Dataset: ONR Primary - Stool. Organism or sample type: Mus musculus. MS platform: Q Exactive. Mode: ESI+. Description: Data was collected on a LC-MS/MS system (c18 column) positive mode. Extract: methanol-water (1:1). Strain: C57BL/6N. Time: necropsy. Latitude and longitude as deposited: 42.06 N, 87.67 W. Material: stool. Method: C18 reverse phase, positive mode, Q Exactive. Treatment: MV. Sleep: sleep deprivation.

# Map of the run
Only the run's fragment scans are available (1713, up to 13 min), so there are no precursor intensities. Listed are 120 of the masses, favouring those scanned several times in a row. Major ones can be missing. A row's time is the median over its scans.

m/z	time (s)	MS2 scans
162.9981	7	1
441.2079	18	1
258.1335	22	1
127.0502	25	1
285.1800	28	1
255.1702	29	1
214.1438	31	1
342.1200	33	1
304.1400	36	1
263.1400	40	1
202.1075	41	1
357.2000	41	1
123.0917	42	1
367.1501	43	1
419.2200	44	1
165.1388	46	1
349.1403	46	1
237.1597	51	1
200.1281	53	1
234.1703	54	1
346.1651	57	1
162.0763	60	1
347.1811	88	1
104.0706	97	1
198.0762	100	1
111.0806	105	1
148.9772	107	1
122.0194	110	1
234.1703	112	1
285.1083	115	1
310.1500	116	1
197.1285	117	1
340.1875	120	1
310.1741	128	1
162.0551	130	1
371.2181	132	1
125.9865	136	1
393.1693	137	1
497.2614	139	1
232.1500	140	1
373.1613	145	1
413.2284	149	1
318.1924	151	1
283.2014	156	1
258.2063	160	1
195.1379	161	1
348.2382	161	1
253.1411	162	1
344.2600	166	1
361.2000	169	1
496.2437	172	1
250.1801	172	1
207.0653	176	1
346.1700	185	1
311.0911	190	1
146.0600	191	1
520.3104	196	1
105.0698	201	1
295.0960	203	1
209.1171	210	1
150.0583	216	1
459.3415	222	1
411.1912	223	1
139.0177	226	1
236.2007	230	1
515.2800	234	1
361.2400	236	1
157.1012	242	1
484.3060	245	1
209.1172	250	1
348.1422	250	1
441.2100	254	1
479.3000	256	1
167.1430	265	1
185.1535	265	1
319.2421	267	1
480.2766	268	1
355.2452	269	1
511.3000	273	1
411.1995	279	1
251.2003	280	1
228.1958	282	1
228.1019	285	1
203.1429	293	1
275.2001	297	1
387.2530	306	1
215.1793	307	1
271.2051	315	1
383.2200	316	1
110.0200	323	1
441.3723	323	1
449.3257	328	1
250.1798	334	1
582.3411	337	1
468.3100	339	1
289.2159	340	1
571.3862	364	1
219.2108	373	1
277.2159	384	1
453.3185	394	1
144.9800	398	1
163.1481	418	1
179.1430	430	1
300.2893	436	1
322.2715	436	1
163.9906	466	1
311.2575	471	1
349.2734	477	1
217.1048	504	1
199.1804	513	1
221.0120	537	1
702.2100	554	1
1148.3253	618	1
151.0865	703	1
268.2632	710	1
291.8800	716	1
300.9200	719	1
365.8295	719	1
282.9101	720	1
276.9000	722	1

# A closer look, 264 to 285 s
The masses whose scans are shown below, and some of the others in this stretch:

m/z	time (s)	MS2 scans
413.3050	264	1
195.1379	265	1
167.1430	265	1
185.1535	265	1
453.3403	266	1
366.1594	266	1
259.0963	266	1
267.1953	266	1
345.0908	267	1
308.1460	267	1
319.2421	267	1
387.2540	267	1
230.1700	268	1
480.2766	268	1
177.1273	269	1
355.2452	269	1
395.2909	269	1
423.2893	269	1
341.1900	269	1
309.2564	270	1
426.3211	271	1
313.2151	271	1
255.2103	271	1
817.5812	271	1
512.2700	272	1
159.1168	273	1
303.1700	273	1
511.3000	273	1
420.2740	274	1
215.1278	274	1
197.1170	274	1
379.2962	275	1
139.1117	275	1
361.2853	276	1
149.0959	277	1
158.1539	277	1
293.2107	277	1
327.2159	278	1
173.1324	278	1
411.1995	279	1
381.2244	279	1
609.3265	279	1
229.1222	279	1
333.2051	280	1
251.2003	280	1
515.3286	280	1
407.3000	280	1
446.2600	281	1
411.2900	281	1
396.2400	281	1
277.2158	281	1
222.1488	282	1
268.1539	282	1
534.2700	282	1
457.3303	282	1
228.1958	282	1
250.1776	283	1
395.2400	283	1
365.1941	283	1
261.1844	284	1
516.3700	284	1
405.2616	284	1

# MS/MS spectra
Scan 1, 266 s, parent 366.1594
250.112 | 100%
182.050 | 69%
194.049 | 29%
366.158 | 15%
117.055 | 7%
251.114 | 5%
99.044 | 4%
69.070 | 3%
Likely formula C16H23N5O3S ([M+H]+, ion C16H24N5O3S+). Likely class: Purine nucleosides.
Structure candidates for C16H23N5O3S [M+H]+, most likely first: CSc1nc(NCC=C(C)C)c2ncn(C3CC(O)C(CO)O3)c2n1 (in silico): 0.19 | something else: 0.81
Peak assignments: 366.158 C16H24N5O3S+ (precursor) | 250.112 C11H16N5S+ | 194.049 C7H8N5S+ | 182.050 C6H8N5S+ | 117.055 C5H9O3+ | 99.044 C5H7O2+

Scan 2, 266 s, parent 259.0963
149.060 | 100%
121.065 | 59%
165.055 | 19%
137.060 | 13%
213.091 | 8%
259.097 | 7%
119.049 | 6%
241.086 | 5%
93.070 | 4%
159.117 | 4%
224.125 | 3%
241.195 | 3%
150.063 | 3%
Best structure, with high confidence: O-Desmethylangolensin, CC(C(=O)c1ccc(O)cc1O)c1ccc(O)cc1 (C15H14O4, [M+H]+).
Structure candidates for C15H14O4 [M+H]+, most likely first: O-Desmethylangolensin, CC(C(=O)c1ccc(O)cc1O)c1ccc(O)cc1: 0.96 | something else: 0.04
Peak assignments: 259.097 C15H15O4+ (precursor) | 241.086 C15H13O3+ | 213.091 C14H13O2+ | 165.055 C9H9O3+ (piece *C(C)C(=O)c1ccc(O)cc1O) | 149.060 C9H9O2+ (piece *C(=O)C(C)c1ccc(O)cc1) | 137.060 C8H9O2+ | 121.065 C8H9O+ (piece *C(C)c1ccc(O)cc1) | 119.049 C8H7O+ | 93.070 C7H9+

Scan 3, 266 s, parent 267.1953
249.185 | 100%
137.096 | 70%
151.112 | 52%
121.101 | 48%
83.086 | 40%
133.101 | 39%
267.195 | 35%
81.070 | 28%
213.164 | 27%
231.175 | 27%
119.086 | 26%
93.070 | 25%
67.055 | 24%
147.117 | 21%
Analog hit: FA 18:2;O3 | [M+H-2H2O]+ | delta -26.0157 | -C2H2. Ion formula C16H27O3+. The link is tentative.
Peak assignments: 267.195 C16H27O3+ (precursor) | 249.185 C16H25O2+ | 231.175 C16H23O+ | 213.164 C16H21+ | 151.112 C10H15O+ | 147.117 C11H15+ | 137.096 C9H13O+ | 133.101 C10H13+ | 121.101 C9H13+ | 119.086 C9H11+ | 93.070 C7H9+ | 83.086 C6H11+ | 81.070 C6H9+ | 67.055 C5H7+

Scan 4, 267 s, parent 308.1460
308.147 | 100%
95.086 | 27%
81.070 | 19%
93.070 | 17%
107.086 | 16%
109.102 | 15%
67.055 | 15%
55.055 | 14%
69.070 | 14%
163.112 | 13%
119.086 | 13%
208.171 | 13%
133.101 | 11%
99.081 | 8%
Best ion formula, uncertain: C14H23NNaO5+. Another ion of the same compound would help confirm this.
Peak assignments: 308.147 C14H23NNaO5+ (precursor) | 163.112 C11H15O+ | 133.101 C10H13+ | 119.086 C9H11+ | 109.102 C8H13+ | 107.086 C8H11+ | 99.081 C6H11O+ | 95.086 C7H11+ | 93.070 C7H9+ | 81.070 C6H9+ | 69.070 C5H9+ | 67.055 C5H7+ | 55.055 C4H7+

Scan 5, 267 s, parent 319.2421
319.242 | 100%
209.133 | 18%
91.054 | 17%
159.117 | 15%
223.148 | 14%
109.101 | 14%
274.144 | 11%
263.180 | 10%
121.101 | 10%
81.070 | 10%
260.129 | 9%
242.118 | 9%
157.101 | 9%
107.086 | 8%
Ion formula C24H31+; adduct and structure open.
Peak assignments: 319.242 C24H31+ (precursor) | 263.180 C20H23+ | 223.148 C17H19+ | 209.133 C16H17+ | 159.117 C12H15+ | 157.101 C12H13+ | 121.101 C9H13+ | 109.101 C8H13+ | 107.086 C8H11+ | 91.054 C7H7+ | 81.070 C6H9+

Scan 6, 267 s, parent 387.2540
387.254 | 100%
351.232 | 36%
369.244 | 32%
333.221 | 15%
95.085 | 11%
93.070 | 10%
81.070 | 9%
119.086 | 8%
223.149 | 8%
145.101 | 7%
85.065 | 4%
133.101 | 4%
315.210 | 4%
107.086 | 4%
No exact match. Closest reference: 3alpha,6beta,7beta,12alpha-Tetrahydroxy-5beta-cholan-24-oic Acid, CC(CCC(=O)O)C1CCC2C3C(O)C(O)C4CC(O)CCC4(C)C3CC(O)C12C ([M+H-2H2O]+ 389.2686), shifted by -2.0157 (-H2). Ion formula C24H35O4+. The scaffold is a hypothesis.
Peak assignments: 387.254 C24H35O4+ (precursor) | 369.244 C24H33O3+ | 351.232 C24H31O2+ | 333.221 C24H29O+ | 315.210 C24H27+ | 223.149 C17H19+ | 145.101 C11H13+ | 133.101 C10H13+ | 119.086 C9H11+ | 107.086 C8H11+ | 95.085 C7H11+ | 93.070 C7H9+

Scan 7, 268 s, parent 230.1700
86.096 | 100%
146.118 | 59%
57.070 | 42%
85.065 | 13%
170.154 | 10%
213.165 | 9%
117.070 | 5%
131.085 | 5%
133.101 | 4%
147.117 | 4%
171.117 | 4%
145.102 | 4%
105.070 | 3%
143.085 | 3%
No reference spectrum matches. Formula: undetermined. Small ions: 86.096 C5H12N+, 57.070 C4H9+.

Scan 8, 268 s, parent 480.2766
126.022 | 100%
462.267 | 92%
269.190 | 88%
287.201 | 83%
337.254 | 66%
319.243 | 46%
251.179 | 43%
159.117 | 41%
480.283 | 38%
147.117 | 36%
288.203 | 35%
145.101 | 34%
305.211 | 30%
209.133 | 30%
Likely Taurocholic acid, CC(CCC(=O)NCCS(=O)(=O)O)C1CCC2C3C(O)CC4CC(O)CCC4(C)C3CC(O)C12C or a close isomer (C26H45NO7S, [M+H-2H2O]+).
Structure candidates for C26H45NO7S [M+H-2H2O]+, most likely first: Taurocholic acid, CC(CCC(=O)NCCS(=O)(=O)O)C1CCC2C3C(O)CC4CC(O)CCC4(C)C3CC(O)C12C: 0.18 | something else: 0.82
Peak assignments: 480.283 C26H42NO5S+ (precursor) | 462.267 C26H40NO4S+ | 337.254 C24H33O+ | 319.243 C24H31+ | 305.211 C19H29O3+ | 287.201 C19H27O2+ | 269.190 C19H25O+ | 251.179 C19H23+ | 209.133 C16H17+ | 159.117 C12H15+ | 147.117 C11H15+ | 145.101 C11H13+ | 126.022 C2H8NO3S+

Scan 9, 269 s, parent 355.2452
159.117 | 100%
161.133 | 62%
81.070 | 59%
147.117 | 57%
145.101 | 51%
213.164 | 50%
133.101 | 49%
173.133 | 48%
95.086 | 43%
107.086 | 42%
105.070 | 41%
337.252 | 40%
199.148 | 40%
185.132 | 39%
Level 4: C18H36O5 | [M+Na]+.
Peak assignments: 213.164 C16H21+ | 199.148 C15H19+ | 185.132 C14H17+ | 173.133 C13H17+ | 161.133 C12H17+ | 159.117 C12H15+ | 147.117 C11H15+ | 145.101 C11H13+ | 133.101 C10H13+ | 107.086 C8H11+ | 105.070 C8H9+ | 95.086 C7H11+ | 81.070 C6H9+

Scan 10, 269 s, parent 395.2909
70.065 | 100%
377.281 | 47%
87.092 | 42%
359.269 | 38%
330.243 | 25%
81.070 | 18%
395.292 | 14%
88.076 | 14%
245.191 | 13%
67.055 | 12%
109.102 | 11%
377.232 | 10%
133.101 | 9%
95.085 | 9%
Likely formula C22H38N2O4 ([M+H]+, ion C22H39N2O4+).
Peak assignments: 395.292 C22H39N2O4+ (precursor) | 377.281 C22H37N2O3+ | 359.269 C22H35N2O2+ | 330.243 C21H32NO2+ | 245.191 C17H25O+ | 133.101 C10H13+ | 109.102 C8H13+ | 95.085 C7H11+ | 88.076 C4H10NO+ | 87.092 C4H11N2+ | 81.070 C6H9+ | 70.065 C4H8N+ | 67.055 C5H7+

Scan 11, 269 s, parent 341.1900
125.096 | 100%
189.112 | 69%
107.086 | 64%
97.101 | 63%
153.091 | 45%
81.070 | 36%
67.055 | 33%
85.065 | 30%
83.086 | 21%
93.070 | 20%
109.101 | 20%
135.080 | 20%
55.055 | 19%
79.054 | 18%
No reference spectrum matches. Formula: undetermined. Small ions: 135.080 C9H11O+, 125.096 C8H13O+, 109.101 C8H13+, 107.086 C8H11+, 97.101 C7H13+, 93.070 C7H9+, 85.065 C5H9O+, 83.086 C6H11+, 81.070 C6H9+, 79.054 C6H7+, 67.055 C5H7+, 55.055 C4H7+.

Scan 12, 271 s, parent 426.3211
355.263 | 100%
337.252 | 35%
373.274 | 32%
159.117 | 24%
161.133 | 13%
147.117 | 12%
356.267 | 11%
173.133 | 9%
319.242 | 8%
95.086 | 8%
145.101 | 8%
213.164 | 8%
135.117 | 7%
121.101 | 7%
Likely Muricholic acid, CC(CCC(=O)O)C1CCC2C3C(O)C(O)C4CC(O)CCC4(C)C3CCC12C (C24H40O5, [M+NH4]+). Likely class: Steroids and steroid derivatives.
Structure candidates for C24H40O5 [M+NH4]+, most likely first: Muricholic acid, CC(CCC(=O)O)C1CCC2C3C(O)C(O)C4CC(O)CCC4(C)C3CCC12C: 0.73 | CC(CCC(=O)O)C1CCC2C3C(O)CC4CC(O)CCC4(C)C3C(O)CC12C: 0.05 | something else: 0.22
Peak assignments: 373.274 C24H37O3+ | 355.263 C24H35O2+ | 337.252 C24H33O+ | 213.164 C16H21+ | 173.133 C13H17+ | 161.133 C12H17+ | 159.117 C12H15+ | 147.117 C11H15+ | 145.101 C11H13+ | 135.117 C10H15+ | 121.101 C9H13+ | 95.086 C7H11+

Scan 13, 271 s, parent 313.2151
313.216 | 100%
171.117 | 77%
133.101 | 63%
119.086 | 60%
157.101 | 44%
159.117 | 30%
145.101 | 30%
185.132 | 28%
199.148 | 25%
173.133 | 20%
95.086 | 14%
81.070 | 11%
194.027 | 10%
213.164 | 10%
Best ion formula, uncertain: C21H29O2+.
Peak assignments: 313.216 C21H29O2+ (precursor) | 213.164 C16H21+ | 199.148 C15H19+ | 185.132 C14H17+ | 173.133 C13H17+ | 171.117 C13H15+ | 159.117 C12H15+ | 157.101 C12H13+ | 145.101 C11H13+ | 133.101 C10H13+ | 119.086 C9H11+ | 95.086 C7H11+ | 81.070 C6H9+

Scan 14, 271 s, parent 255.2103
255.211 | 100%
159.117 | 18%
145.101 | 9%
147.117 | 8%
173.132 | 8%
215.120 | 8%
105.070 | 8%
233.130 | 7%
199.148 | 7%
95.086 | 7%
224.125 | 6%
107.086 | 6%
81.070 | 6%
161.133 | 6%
Ion formula C19H27+; adduct and structure open.
Peak assignments: 255.211 C19H27+ (precursor) | 199.148 C15H19+ | 173.132 C13H17+ | 161.133 C12H17+ | 159.117 C12H15+ | 147.117 C11H15+ | 145.101 C11H13+ | 107.086 C8H11+ | 105.070 C8H9+ | 95.086 C7H11+ | 81.070 C6H9+

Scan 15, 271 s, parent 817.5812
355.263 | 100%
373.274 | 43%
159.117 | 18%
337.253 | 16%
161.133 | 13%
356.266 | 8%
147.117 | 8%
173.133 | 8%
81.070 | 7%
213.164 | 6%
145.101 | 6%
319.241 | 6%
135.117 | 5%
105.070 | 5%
Comes out with scan 12, and together they fit one molecule, C24H40O5, as [M+NH4]+ there and [2M+H]+ here. That would make the ion C48H81O10+.
Peak assignments: 373.274 C24H37O3+ | 355.263 C24H35O2+ | 337.253 C24H33O+ | 319.241 C24H31+ | 213.164 C16H21+ | 173.133 C13H17+ | 161.133 C12H17+ | 159.117 C12H15+ | 147.117 C11H15+ | 145.101 C11H13+ | 135.117 C10H15+ | 105.070 C8H9+ | 81.070 C6H9+

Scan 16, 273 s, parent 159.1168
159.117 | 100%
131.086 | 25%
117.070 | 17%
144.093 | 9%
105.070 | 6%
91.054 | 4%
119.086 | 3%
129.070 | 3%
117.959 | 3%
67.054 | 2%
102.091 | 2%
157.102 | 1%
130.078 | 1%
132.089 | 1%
Ion formula C12H15+; adduct and structure open.
Peak assignments: 159.117 C12H15+ (precursor) | 144.093 C11H12+• | 131.086 C10H11+ | 129.070 C10H9+ | 119.086 C9H11+ | 117.070 C9H9+ | 105.070 C8H9+ | 91.054 C7H7+ | 67.054 C5H7+

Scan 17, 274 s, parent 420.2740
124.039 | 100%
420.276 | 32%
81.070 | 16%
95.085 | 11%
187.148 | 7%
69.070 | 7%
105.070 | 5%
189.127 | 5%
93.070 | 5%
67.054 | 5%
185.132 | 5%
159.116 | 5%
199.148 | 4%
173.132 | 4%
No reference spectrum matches. Candidate ion formulas, none certain: C24H38NO5+, score 0.89. If C24H38NO5+: assigned product ions: 199.148 C15H19+, 189.127 C13H17O+, 187.148 C14H19+, 185.132 C14H17+, 173.132 C13H17+, 159.116 C12H15+, 105.070 C8H9+, 95.085 C7H11+, 93.070 C7H9+, 81.070 C6H9+, 69.070 C5H9+, 67.054 C5H7+.

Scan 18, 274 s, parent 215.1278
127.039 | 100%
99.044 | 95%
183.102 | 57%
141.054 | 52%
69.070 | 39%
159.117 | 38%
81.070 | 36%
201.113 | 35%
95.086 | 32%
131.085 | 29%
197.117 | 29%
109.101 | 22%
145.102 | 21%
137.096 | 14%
Likely formula C11H18O4 ([M+H]+, ion C11H19O4+).
Peak assignments: 201.113 C10H17O4+ | 197.117 C11H17O3+ | 183.102 C10H15O3+ | 141.054 C7H9O3+ | 137.096 C9H13O+ | 131.085 C10H11+ | 127.039 C6H7O3+ | 109.101 C8H13+ | 99.044 C5H7O2+ | 95.086 C7H11+ | 81.070 C6H9+ | 69.070 C5H9+

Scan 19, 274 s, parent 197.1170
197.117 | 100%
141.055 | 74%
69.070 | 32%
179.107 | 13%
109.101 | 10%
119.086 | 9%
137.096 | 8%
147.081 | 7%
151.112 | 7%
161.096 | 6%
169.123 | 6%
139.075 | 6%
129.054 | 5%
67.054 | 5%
Elutes with scan 18, and the two masses fit one molecule, C11H18O4, as [M+H]+ there and [M+H-H2O]+ here. The ion is then C11H17O3+.
Peak assignments: 197.117 C11H17O3+ (precursor) | 179.107 C11H15O2+ | 169.123 C10H17O2+ | 161.096 C11H13O+ | 151.112 C10H15O+ | 147.081 C10H11O+ | 141.055 C7H9O3+ | 139.075 C8H11O2+ | 137.096 C9H13O+ | 129.054 C6H9O3+ | 119.086 C9H11+ | 109.101 C8H13+ | 69.070 C5H9+ | 67.054 C5H7+

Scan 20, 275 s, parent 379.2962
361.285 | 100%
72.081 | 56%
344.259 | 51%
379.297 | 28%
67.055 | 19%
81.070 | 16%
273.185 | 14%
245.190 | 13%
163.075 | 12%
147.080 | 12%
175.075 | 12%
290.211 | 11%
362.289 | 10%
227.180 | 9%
Likely formula C22H38N2O3 ([M+H]+, ion C22H39N2O3+).
Peak assignments: 379.297 C22H39N2O3+ (precursor) | 361.285 C22H37N2O2+ | 344.259 C22H34NO2+ | 290.211 C18H28NO2+ | 245.190 C17H25O+ | 175.075 C11H11O2+ | 163.075 C10H11O2+ | 147.080 C10H11O+ | 81.070 C6H9+ | 72.081 C4H10N+ | 67.055 C5H7+

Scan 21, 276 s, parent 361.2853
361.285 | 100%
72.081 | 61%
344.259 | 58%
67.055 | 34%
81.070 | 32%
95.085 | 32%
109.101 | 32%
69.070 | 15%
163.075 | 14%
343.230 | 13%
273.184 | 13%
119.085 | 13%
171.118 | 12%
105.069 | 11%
Comes out with scan 20, and the two masses fit one molecule, C22H38N2O3, as [M+H]+ there and [M+H-H2O]+ here. That would make the ion C22H37N2O2+.
Peak assignments: 361.285 C22H37N2O2+ (precursor) | 344.259 C22H34NO2+ | 171.118 C13H15+ | 163.075 C10H11O2+ | 119.085 C9H11+ | 109.101 C8H13+ | 105.069 C8H9+ | 95.085 C7H11+ | 81.070 C6H9+ | 72.081 C4H10N+ | 69.070 C5H9+ | 67.055 C5H7+

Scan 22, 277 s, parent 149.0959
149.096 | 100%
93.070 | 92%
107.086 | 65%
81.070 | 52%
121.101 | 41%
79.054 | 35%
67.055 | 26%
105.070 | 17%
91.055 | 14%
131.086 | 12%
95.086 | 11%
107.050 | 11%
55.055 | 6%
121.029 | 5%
Ion formula C10H13O+; adduct and structure open.
Peak assignments: 149.096 C10H13O+ (precursor) | 131.086 C10H11+ | 121.101 C9H13+ | 107.086 C8H11+ | 107.050 C7H7O+ | 105.070 C8H9+ | 95.086 C7H11+ | 93.070 C7H9+ | 91.055 C7H7+ | 81.070 C6H9+ | 79.054 C6H7+ | 67.055 C5H7+ | 55.055 C4H7+

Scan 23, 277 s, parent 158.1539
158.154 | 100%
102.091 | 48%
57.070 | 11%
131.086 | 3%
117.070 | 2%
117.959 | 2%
Likely formula C9H19NO ([M+H]+, ion C9H20NO+).
Peak assignments: 158.154 C9H20NO+ (precursor) | 102.091 C5H12NO+ | 57.070 C4H9+

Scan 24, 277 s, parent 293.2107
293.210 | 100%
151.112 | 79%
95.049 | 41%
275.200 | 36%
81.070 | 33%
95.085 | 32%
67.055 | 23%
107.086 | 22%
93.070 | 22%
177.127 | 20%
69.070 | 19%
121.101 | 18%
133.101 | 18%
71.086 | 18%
Ion formula C18H29O3+; adduct and structure open.
Peak assignments: 293.210 C18H29O3+ (precursor) | 275.200 C18H27O2+ | 177.127 C12H17O+ | 151.112 C10H15O+ | 133.101 C10H13+ | 121.101 C9H13+ | 107.086 C8H11+ | 95.085 C7H11+ | 95.049 C6H7O+ | 93.070 C7H9+ | 81.070 C6H9+ | 71.086 C5H11+ | 69.070 C5H9+ | 67.055 C5H7+

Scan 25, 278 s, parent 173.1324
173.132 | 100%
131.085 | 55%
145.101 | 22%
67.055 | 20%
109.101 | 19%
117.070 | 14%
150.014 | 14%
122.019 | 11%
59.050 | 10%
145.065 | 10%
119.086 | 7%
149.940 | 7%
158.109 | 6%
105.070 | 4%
Ion formula C13H17+; adduct and structure open.
Peak assignments: 173.132 C13H17+ (precursor) | 158.109 C12H14+• | 145.101 C11H13+ | 131.085 C10H11+ | 119.086 C9H11+ | 117.070 C9H9+ | 109.101 C8H13+ | 105.070 C8H9+ | 67.055 C5H7+

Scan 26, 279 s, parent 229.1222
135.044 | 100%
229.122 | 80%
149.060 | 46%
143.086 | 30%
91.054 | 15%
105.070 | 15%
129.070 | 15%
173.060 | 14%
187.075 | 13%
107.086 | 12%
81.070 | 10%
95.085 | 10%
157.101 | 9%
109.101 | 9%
Ion formula C15H17O2+; adduct and structure open.
Peak assignments: 229.122 C15H17O2+ (precursor) | 187.075 C12H11O2+ | 173.060 C11H9O2+ | 157.101 C12H13+ | 149.060 C9H9O2+ | 143.086 C11H11+ | 135.044 C8H7O2+ | 129.070 C10H9+ | 109.101 C8H13+ | 107.086 C8H11+ | 105.070 C8H9+ | 95.085 C7H11+ | 91.054 C7H7+ | 81.070 C6H9+

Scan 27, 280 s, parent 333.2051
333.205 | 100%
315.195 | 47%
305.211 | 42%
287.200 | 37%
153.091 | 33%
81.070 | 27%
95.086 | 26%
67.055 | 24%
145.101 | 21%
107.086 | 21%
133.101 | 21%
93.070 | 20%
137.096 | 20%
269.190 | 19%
Ion formula C20H29O4+; adduct and structure open.
Peak assignments: 333.205 C20H29O4+ (precursor) | 315.195 C20H27O3+ | 305.211 C19H29O3+ | 287.200 C19H27O2+ | 269.190 C19H25O+ | 153.091 C9H13O2+ | 145.101 C11H13+ | 137.096 C9H13O+ | 133.101 C10H13+ | 107.086 C8H11+ | 95.086 C7H11+ | 93.070 C7H9+ | 81.070 C6H9+ | 67.055 C5H7+

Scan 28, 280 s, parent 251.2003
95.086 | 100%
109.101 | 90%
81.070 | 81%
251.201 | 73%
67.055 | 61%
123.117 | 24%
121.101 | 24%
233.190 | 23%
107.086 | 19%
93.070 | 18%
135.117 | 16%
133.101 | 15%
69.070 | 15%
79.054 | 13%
Ion formula C16H27O2+; adduct and structure open. Likely class: Fatty Acyls.
Peak assignments: 251.201 C16H27O2+ (precursor) | 233.190 C16H25O+ | 135.117 C10H15+ | 133.101 C10H13+ | 123.117 C9H15+ | 121.101 C9H13+ | 109.101 C8H13+ | 107.086 C8H11+ | 95.086 C7H11+ | 93.070 C7H9+ | 81.070 C6H9+ | 79.054 C6H7+ | 69.070 C5H9+ | 67.055 C5H7+

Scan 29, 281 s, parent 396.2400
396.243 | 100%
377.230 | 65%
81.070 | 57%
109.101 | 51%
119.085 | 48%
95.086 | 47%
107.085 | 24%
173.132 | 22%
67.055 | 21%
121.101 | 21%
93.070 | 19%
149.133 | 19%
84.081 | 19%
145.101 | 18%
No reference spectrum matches. Formula: undetermined. Small ions: 173.132 C13H17+, 149.133 C11H17+, 145.101 C11H13+, 121.101 C9H13+, 119.085 C9H11+, 109.101 C8H13+, 107.085 C8H11+, 95.086 C7H11+, 93.070 C7H9+, 84.081 C5H10N+, 81.070 C6H9+, 67.055 C5H7+.

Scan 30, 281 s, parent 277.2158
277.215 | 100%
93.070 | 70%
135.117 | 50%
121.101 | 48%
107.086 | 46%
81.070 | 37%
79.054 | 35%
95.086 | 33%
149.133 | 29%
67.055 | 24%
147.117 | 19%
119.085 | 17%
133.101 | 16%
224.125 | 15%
Ion formula C18H29O2+; adduct and structure open.
Peak assignments: 277.215 C18H29O2+ (precursor) | 149.133 C11H17+ | 147.117 C11H15+ | 135.117 C10H15+ | 133.101 C10H13+ | 121.101 C9H13+ | 119.085 C9H11+ | 107.086 C8H11+ | 95.086 C7H11+ | 93.070 C7H9+ | 81.070 C6H9+ | 79.054 C6H7+ | 67.055 C5H7+

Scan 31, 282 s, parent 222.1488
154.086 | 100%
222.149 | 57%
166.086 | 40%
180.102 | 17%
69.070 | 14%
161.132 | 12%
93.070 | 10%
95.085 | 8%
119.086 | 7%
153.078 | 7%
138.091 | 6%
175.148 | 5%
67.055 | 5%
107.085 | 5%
Ion formula C13H20NO2+; adduct and structure open.
Peak assignments: 222.149 C13H20NO2+ (precursor) | 180.102 C10H14NO2+ | 166.086 C9H12NO2+ | 161.132 C12H17+ | 154.086 C8H12NO2+ | 138.091 C8H12NO+ | 119.086 C9H11+ | 107.085 C8H11+ | 95.085 C7H11+ | 93.070 C7H9+ | 69.070 C5H9+ | 67.055 C5H7+

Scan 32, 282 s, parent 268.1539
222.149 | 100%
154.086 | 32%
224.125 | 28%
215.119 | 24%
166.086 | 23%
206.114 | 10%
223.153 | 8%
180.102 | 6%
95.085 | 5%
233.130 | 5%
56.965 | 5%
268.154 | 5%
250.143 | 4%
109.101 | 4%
Likely formula C14H21NO4 ([M+H]+, ion C14H22NO4+).
Peak assignments: 268.154 C14H22NO4+ (precursor) | 250.143 C14H20NO3+ | 222.149 C13H20NO2+ | 180.102 C10H14NO2+ | 166.086 C9H12NO2+ | 154.086 C8H12NO2+ | 109.101 C8H13+ | 95.085 C7H11+

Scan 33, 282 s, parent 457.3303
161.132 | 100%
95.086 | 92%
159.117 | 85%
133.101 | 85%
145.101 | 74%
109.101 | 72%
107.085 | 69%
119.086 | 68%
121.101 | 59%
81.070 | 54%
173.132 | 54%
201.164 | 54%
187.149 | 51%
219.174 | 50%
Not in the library, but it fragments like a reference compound (CC(=CCCC(C)C1CCC2(C)C3=CCC4C(C)(C)C(=O)CCC4(C)C3CCC12C)C(=O)O) offset by +1.9793 = +O -CH2. So [M+H]+ of C29H44O4. Treat the relationship as a lead only.
Peak assignments: 201.164 C15H21+ | 187.149 C14H19+ | 173.132 C13H17+ | 161.132 C12H17+ | 159.117 C12H15+ | 145.101 C11H13+ | 133.101 C10H13+ | 121.101 C9H13+ | 119.086 C9H11+ | 109.101 C8H13+ | 107.085 C8H11+ | 95.086 C7H11+ | 81.070 C6H9+

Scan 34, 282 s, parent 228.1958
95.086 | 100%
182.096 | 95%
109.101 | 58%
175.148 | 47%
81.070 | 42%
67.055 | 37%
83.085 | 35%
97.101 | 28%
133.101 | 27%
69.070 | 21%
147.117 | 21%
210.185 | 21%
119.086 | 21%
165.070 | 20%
Ion formula C13H26NO2+; adduct and structure open.
Peak assignments: 210.185 C13H24NO+ | 175.148 C13H19+ | 147.117 C11H15+ | 133.101 C10H13+ | 119.086 C9H11+ | 109.101 C8H13+ | 97.101 C7H13+ | 95.086 C7H11+ | 83.085 C6H11+ | 81.070 C6H9+ | 69.070 C5H9+ | 67.055 C5H7+

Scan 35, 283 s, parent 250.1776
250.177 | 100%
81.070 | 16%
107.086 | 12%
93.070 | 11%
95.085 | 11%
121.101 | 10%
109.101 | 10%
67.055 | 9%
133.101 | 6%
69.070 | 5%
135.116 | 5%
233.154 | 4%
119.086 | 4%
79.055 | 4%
Ion formula C13H25NNaO2+; adduct and structure open. Another ion of the same compound would help confirm this.
Peak assignments: 250.177 C13H25NNaO2+ (precursor) | 135.116 C10H15+ | 133.101 C10H13+ | 121.101 C9H13+ | 119.086 C9H11+ | 109.101 C8H13+ | 107.086 C8H11+ | 95.085 C7H11+ | 93.070 C7H9+ | 81.070 C6H9+ | 79.055 C6H7+ | 69.070 C5H9+ | 67.055 C5H7+

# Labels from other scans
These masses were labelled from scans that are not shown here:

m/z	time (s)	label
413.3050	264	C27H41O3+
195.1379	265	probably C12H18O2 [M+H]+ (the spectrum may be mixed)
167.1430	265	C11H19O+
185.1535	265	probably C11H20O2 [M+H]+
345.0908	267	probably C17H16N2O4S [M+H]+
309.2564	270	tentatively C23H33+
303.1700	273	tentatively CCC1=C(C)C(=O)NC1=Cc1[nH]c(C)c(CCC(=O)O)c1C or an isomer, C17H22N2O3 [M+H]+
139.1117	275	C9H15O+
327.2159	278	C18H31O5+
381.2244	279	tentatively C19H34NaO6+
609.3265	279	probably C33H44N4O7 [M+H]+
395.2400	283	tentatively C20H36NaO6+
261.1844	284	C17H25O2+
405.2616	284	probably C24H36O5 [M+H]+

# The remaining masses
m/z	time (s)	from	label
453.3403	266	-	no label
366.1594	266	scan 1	probably C16H23N5O3S [M+H]+
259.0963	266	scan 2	O-Desmethylangolensin, C15H14O4 [M+H]+
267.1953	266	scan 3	C16H27O3+
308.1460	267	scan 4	tentatively C14H23NNaO5+
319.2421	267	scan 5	C24H31+
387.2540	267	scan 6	C24H35O4+
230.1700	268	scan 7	no label
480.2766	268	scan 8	likely Taurocholic acid or an isomer, C26H45NO7S [M+H-2H2O]+
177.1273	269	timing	probably [M+H-H2O]+ of the molecule that gives 195.1379 (C12H18O2)
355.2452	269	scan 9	probably C18H36O5 [M+Na]+
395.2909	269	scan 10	probably C22H38N2O4 [M+H]+
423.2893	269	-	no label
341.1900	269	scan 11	no label
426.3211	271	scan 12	likely Muricholic acid, C24H40O5 [M+NH4]+
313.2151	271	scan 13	tentatively C21H29O2+
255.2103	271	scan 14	C19H27+
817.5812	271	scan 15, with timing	probably [2M+H]+ of the molecule that gives 426.3211 (likely Muricholic acid)
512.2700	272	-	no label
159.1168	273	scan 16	C12H15+
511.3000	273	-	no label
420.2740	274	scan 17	no label
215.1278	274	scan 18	probably C11H18O4 [M+H]+
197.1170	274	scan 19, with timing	probably [M+H-H2O]+ of the molecule that gives 215.1278 (C11H18O4)
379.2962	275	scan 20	probably C22H38N2O3 [M+H]+
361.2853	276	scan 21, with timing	probably [M+H-H2O]+ of the molecule that gives 379.2962 (C22H38N2O3)
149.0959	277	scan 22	C10H13O+
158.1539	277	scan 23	probably C9H19NO [M+H]+
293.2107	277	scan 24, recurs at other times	C18H29O3+ (perhaps background, or a peak's tail)
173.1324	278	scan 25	C13H17+
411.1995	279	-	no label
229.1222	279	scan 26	C15H17O2+
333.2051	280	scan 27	C20H29O4+
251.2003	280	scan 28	C16H27O2+
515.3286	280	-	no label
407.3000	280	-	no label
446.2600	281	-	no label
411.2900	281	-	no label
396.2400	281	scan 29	no label
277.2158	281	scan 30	C18H29O2+
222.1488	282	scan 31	C13H20NO2+
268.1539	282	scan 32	probably C14H21NO4 [M+H]+
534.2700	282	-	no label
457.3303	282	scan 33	probably C29H44O4 [M+H]+
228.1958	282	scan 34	C13H26NO2+
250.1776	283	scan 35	probably C13H25NNaO2+
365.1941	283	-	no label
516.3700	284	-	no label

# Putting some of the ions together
- At 265 s, 2 masses probably come from one molecule, C12H18O2: 195.1379 [M+H]+ and 177.1273 [M+H-H2O]+.
- At 271 s, 2 masses probably come from one molecule, likely Muricholic acid (C24H40O5): 426.3211 [M+NH4]+ and 817.5812 [2M+H]+.
- At 274 s, 2 masses probably come from one molecule, C11H18O4: 215.1278 [M+H]+ and 197.1170 [M+H-H2O]+.
- At 275 s, 2 masses probably come from one molecule, C22H38N2O3: 379.2962 [M+H]+ and 361.2853 [M+H-H2O]+.